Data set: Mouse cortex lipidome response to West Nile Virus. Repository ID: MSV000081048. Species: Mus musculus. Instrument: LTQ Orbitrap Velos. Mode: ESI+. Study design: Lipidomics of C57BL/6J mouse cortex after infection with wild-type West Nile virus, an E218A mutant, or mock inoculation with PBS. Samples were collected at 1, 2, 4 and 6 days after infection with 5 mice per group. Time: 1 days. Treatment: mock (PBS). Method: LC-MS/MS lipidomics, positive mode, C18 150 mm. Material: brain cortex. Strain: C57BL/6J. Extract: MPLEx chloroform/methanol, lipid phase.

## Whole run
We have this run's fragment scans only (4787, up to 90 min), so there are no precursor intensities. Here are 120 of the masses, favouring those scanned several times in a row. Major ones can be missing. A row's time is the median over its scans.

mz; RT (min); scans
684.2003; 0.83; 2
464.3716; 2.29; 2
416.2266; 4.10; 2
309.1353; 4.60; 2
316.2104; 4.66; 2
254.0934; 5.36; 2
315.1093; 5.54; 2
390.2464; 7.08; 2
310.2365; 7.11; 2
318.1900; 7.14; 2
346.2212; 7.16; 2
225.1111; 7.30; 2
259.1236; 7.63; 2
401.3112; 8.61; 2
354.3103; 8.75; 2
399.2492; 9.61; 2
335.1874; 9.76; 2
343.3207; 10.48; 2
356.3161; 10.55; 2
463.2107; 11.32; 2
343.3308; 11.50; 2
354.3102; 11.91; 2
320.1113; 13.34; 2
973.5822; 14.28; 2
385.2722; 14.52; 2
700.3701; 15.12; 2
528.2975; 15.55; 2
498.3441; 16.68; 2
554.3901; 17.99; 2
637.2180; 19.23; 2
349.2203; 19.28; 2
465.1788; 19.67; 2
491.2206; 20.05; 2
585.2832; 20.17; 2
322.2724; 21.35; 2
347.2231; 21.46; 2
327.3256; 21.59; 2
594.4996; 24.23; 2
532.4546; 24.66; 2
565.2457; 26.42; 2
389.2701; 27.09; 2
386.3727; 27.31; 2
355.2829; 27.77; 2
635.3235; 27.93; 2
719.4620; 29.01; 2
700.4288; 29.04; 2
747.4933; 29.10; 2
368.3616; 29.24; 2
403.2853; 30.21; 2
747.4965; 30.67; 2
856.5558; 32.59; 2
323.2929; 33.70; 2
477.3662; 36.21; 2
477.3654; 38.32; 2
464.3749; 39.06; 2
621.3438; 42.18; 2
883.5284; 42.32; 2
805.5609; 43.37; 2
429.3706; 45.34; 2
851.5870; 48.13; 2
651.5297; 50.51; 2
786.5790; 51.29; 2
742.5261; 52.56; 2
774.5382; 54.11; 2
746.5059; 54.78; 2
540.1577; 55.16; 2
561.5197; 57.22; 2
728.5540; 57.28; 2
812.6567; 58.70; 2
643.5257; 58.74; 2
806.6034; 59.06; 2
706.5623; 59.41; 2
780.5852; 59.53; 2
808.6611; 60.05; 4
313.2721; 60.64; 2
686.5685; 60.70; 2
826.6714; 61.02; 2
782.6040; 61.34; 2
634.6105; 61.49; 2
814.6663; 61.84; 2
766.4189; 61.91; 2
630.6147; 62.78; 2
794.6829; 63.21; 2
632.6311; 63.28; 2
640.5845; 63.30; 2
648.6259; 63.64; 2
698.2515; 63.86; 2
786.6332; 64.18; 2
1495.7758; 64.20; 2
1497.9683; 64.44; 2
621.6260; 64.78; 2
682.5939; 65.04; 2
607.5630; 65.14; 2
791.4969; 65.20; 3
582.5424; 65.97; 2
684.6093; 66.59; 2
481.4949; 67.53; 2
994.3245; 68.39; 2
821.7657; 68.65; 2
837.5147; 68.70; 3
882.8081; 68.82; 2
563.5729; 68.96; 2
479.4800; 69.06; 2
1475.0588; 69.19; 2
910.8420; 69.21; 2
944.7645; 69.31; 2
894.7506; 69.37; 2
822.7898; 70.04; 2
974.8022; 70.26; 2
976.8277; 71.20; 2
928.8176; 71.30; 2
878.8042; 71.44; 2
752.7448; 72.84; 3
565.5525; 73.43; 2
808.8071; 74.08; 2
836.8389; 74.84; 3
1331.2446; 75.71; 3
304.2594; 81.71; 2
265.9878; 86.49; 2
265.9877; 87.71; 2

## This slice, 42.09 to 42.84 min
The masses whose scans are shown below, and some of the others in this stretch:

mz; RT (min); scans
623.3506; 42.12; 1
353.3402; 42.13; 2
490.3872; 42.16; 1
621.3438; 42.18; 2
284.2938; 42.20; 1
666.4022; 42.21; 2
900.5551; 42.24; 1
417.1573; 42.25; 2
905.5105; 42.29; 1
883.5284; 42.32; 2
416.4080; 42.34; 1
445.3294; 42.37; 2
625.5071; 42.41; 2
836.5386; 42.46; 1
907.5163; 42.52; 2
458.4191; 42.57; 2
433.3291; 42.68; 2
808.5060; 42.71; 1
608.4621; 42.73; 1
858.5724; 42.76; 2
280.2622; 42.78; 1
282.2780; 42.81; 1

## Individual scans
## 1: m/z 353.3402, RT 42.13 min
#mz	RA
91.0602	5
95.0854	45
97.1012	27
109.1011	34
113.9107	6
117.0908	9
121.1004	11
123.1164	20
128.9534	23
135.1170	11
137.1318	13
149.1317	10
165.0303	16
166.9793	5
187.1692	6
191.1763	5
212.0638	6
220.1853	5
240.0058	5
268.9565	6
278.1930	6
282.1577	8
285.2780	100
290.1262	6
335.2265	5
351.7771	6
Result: C23H45O2+; most likely C23H44O2 as [M+H]+. No structure assigned.
Fragment ions: 95.0854 = C7H11+; 97.1012 = C7H13+; 109.1011 = C8H13+; 117.0908 = C6H13O2+; 121.1004 = C9H13+; 123.1164 = C9H15+; 135.1170 = C10H15+; 137.1318 = C10H17+; 149.1317 = C11H17+; 187.1692 = C11H23O2+; 285.2780 = C18H37O2+

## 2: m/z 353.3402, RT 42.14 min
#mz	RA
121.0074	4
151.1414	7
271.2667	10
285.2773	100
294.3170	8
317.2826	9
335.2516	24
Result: Best ion formula, uncertain: C23H45O2+.
Fragment ions: 285.2773 = C18H37O2+

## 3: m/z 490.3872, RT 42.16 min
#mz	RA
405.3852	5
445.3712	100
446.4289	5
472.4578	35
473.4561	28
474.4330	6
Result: Best ion formula, uncertain: C30H52NO4+. This scan alone may not settle the call.

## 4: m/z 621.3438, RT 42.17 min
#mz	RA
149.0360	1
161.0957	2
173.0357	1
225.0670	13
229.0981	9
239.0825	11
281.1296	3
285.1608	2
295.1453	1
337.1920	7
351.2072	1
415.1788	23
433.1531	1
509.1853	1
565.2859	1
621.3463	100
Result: Candidate ion formulas, none certain: C34H55O6P2+, score 0.51. The first would be C34H54O6P2 as [M+H]+. Assuming C34H55O6P2+: fragments: 565.2859 C30H47O6P2+, 415.1788 C20H33O5P2+, 351.2072 C20H32O3P+, 337.1920 C19H30O3P+, 295.1453 C16H24O3P+, 285.1608 C15H26O3P+, 281.1296 C15H22O3P+, 239.0825 C12H16O3P+, 229.0981 C11H18O3P+, 225.0670 C11H14O3P+, 173.0357 C7H10O3P+, 161.0957 C11H13O+, 149.0360 C5H10O3P+.

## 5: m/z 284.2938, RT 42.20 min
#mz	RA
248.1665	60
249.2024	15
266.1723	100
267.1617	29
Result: Best ion formula, uncertain: C18H38NO+. Some main peaks are unassigned, so the spectrum may be mixed.

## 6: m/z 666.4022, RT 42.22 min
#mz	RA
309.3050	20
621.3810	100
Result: Losses from the precursor: CH3NO to 621.3810. Candidate ion formulas, none certain: C32H60NO13+, score 0.32.

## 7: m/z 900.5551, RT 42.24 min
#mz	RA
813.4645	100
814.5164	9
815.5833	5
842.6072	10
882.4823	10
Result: Best ion formula, uncertain: C47H83NO13P+. This ion alone may not settle the call. Some main peaks are unassigned, so the spectrum may be mixed.

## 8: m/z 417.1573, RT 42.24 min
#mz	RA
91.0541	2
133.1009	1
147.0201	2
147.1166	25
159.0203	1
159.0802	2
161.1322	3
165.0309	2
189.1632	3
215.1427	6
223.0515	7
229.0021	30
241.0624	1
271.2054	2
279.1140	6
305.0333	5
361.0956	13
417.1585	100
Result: Tentatively CC(C)(C)c1ccc(OP2OCC3(COP(O)OC3)CO2)c(C(C)(C)C)c1 or a related isomer (C19H30O6P2, [M+H]+).
Fragment ions: 91.0541 = C7H7+; 133.1009 = C10H13+; 147.0201 = C5H8O3P+; 147.1166 = C11H15+; 159.0203 = C6H8O3P+; 159.0802 = C11H11O+; 161.1322 = C12H17+; 189.1632 = C14H21+; 215.1427 = C15H19O+; 223.0515 = C11H12O3P+; 229.0021 = C5H11O6P2+; 279.1140 = C15H20O3P+; 305.0333 = C11H15O6P2+; 361.0956 = C15H23O6P2+; 417.1585 = precursor
Possible structures for C19H30O6P2 [M+H]+ (probability): CC(C)(C)c1ccc(OP2OCC3(COP(O)OC3)CO2)c(C(C)(C)C)c1: 35%; other: 65%

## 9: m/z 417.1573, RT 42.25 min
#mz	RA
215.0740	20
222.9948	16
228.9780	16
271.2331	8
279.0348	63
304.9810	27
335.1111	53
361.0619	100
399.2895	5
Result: Best ion formula, uncertain: C19H31O6P2+. This scan alone may not settle the call. Some main peaks are unassigned, so the spectrum may be mixed.

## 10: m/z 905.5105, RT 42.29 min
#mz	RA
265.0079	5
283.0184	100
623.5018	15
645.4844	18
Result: Lipid PI 38:6 (C47H79O13P, [M+Na]+); chains and positions are not fixed.
Fragment ions: 265.0079 = C6H11NaO8P+; 283.0184 = C6H13NaO9P+

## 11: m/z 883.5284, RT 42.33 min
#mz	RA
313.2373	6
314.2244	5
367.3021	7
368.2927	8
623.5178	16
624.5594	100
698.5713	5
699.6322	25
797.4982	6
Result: Appears at about the same time as scan 10, and the two masses fit one molecule, C47H79O13P, as [M+Na]+ there and [M+H]+ here. So this ion is probably C47H80O13P+.

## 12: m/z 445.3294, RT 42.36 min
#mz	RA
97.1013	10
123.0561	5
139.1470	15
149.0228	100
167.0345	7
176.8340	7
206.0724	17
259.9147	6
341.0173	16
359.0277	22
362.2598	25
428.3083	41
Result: Reads as siloxane background ion. This scan alone may not settle the call.

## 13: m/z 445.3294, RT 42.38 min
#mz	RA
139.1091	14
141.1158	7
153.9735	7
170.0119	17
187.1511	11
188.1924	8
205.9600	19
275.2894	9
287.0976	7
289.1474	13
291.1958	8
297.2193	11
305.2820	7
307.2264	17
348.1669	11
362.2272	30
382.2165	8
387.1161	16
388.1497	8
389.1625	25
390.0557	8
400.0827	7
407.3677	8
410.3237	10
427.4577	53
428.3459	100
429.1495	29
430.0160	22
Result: Reads as siloxane background ion. This scan alone may not settle the call.

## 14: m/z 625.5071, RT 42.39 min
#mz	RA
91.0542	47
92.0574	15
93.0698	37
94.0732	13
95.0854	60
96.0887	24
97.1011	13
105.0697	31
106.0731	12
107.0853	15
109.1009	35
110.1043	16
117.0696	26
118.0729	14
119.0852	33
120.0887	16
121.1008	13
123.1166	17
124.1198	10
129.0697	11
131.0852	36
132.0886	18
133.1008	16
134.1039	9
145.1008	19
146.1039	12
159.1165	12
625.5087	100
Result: By mass alone: 159.1165 C12H15+, 145.1008 C11H13+, 133.1008 C10H13+, 131.0852 C10H11+, 129.0697 C10H9+, 123.1166 C9H15+, 121.1008 C9H13+, 119.0852 C9H11+, 117.0696 C9H9+, 109.1009 C8H13+, 107.0853 C8H11+, 105.0697 C8H9+, 97.1011 C7H13+, 95.0854 C7H11+, 93.0698 C7H9+, 91.0542 C7H7+. Often a marker: 91.0542 (benzyl or tropylium); isomers are possible.

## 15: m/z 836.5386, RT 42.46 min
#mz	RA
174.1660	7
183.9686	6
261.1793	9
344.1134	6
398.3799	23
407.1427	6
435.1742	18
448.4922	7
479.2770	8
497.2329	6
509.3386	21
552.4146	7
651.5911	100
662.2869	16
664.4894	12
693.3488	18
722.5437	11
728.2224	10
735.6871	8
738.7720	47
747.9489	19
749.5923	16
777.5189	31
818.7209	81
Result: Composition C46H79NO10P+; not identified further. This scan alone may not settle the call.

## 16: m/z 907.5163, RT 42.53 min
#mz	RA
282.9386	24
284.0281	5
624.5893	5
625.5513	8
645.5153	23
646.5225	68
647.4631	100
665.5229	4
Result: Probably PI 38:6, C47H79O13P, as [M+Na]+. What was isolated is the M+2 isotope of that ion.

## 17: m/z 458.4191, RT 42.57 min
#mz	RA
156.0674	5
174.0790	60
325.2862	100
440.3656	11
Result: Composition C27H56NO4+; not identified further. This scan alone may not settle the call. Some main peaks are unassigned, so the spectrum may be mixed.

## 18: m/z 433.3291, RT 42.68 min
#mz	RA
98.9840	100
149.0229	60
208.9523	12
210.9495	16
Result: Best ion formula, uncertain: C27H45O4+. Some main peaks are unassigned, so the spectrum may be mixed.

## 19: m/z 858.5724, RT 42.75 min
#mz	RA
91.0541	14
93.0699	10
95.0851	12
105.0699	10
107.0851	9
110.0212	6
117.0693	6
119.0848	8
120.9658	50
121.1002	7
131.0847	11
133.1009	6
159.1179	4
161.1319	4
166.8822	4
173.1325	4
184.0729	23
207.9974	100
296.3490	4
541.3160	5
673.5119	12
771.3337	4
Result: By mass alone: 133.1009 C10H13+, 131.0847 C10H11+, 121.1002 C9H13+, 119.0848 C9H11+, 117.0693 C9H9+, 107.0851 C8H11+, 105.0699 C8H9+, 95.0851 C7H11+, 93.0699 C7H9+, 91.0541 C7H7+.

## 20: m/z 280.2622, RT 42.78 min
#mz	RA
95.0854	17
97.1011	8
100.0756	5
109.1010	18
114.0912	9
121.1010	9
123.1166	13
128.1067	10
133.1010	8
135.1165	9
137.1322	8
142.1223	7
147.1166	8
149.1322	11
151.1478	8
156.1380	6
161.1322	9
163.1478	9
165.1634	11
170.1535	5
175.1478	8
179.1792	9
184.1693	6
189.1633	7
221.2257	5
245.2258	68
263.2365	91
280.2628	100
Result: Probably FA 18:2 amide, C18H33NO, as [M+H]+.
Fragment ions: 95.0854 = C7H11+; 97.1011 = C7H13+; 100.0756 = C5H10NO+; 109.1010 = C8H13+; 114.0912 = C6H12NO+; 121.1010 = C9H13+; 123.1166 = C9H15+; 128.1067 = C7H14NO+; 133.1010 = C10H13+; 135.1165 = C10H15+; 137.1322 = C10H17+; 142.1223 = C8H16NO+; 147.1166 = C11H15+; 149.1322 = C11H17+; 151.1478 = C11H19+; 156.1380 = C9H18NO+; 163.1478 = C12H19+; 165.1634 = C12H21+; 170.1535 = C10H20NO+; 179.1792 = C13H23+; 184.1693 = C11H22NO+; 221.2257 = C16H29+; 245.2258 = C18H29+; 263.2365 = C18H31O+; 280.2628 = precursor

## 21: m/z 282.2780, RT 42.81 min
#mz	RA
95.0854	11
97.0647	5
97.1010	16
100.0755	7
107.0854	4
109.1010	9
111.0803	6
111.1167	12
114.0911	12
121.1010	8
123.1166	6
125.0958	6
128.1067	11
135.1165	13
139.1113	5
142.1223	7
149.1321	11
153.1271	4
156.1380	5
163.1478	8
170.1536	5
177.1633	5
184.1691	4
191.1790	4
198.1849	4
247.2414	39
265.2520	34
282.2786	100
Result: A weak lead: FA 18:1 amide, C18H35NO, [M+H]+.
Fragment ions: 95.0854 = C7H11+; 97.0647 = C6H9O+; 97.1010 = C7H13+; 100.0755 = C5H10NO+; 107.0854 = C8H11+; 109.1010 = C8H13+; 111.0803 = C7H11O+; 111.1167 = C8H15+; 114.0911 = C6H12NO+; 121.1010 = C9H13+; 123.1166 = C9H15+; 125.0958 = C8H13O+; 128.1067 = C7H14NO+; 135.1165 = C10H15+; 139.1113 = C9H15O+; 142.1223 = C8H16NO+; 149.1321 = C11H17+; 153.1271 = C10H17O+; 156.1380 = C9H18NO+; 170.1536 = C10H20NO+; 184.1691 = C11H22NO+; 198.1849 = C12H24NO+; 247.2414 = C18H31+; 265.2520 = C18H33O+; 282.2786 = precursor

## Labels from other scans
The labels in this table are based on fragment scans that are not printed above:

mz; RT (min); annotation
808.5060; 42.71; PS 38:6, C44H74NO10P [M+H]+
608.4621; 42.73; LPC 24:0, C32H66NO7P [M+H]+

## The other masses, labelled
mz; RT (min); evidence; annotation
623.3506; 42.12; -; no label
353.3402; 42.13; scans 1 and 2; probably C23H44O2 [M+H]+
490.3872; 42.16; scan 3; tentatively C30H52NO4+
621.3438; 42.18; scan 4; no label
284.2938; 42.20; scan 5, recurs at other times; tentatively C18H38NO+ (the spectrum may be mixed) (perhaps background, or a peak's tail)
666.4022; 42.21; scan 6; no label
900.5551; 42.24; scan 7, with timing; probably [M+NH4]+ of the molecule that gives 905.5105 (PI 38:6)
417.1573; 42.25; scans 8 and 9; tentatively CC(C)(C)c1ccc(OP2OCC3(COP(O)OC3)CO2)c(C(C)(C)C)c1 or an isomer, C19H30O6P2 [M+H]+, usually a lab contaminant
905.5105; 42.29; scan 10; PI 38:6, C47H79O13P [M+Na]+
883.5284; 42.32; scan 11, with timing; probably [M+H]+ of the molecule that gives 905.5105 (PI 38:6)
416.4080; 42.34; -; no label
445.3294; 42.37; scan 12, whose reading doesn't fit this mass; no label
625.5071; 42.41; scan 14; no label
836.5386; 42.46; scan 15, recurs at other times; probably C46H79NO10P+ (perhaps background, or a peak's tail)
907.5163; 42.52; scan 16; perhaps an isotope peak of C47H79NaO13P+
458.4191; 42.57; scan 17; probably C27H56NO4+ (the spectrum may be mixed)
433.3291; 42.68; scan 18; tentatively C27H45O4+ (the spectrum may be mixed)
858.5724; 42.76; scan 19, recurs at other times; no label (perhaps background, or a peak's tail)
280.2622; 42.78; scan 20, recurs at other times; likely FA 18:2 amide, C18H33NO [M+H]+ (perhaps background, or a peak's tail)
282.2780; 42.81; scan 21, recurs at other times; tentatively FA 18:1 amide, C18H35NO [M+H]+, usually a lab contaminant (perhaps background, or a peak's tail)

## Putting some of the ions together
- At 42.29 min, 3 masses probably come from one molecule, PI 38:6 (C47H79O13P): 905.5105 [M+Na]+, 883.5284 [M+H]+ and 900.5551 [M+NH4]+.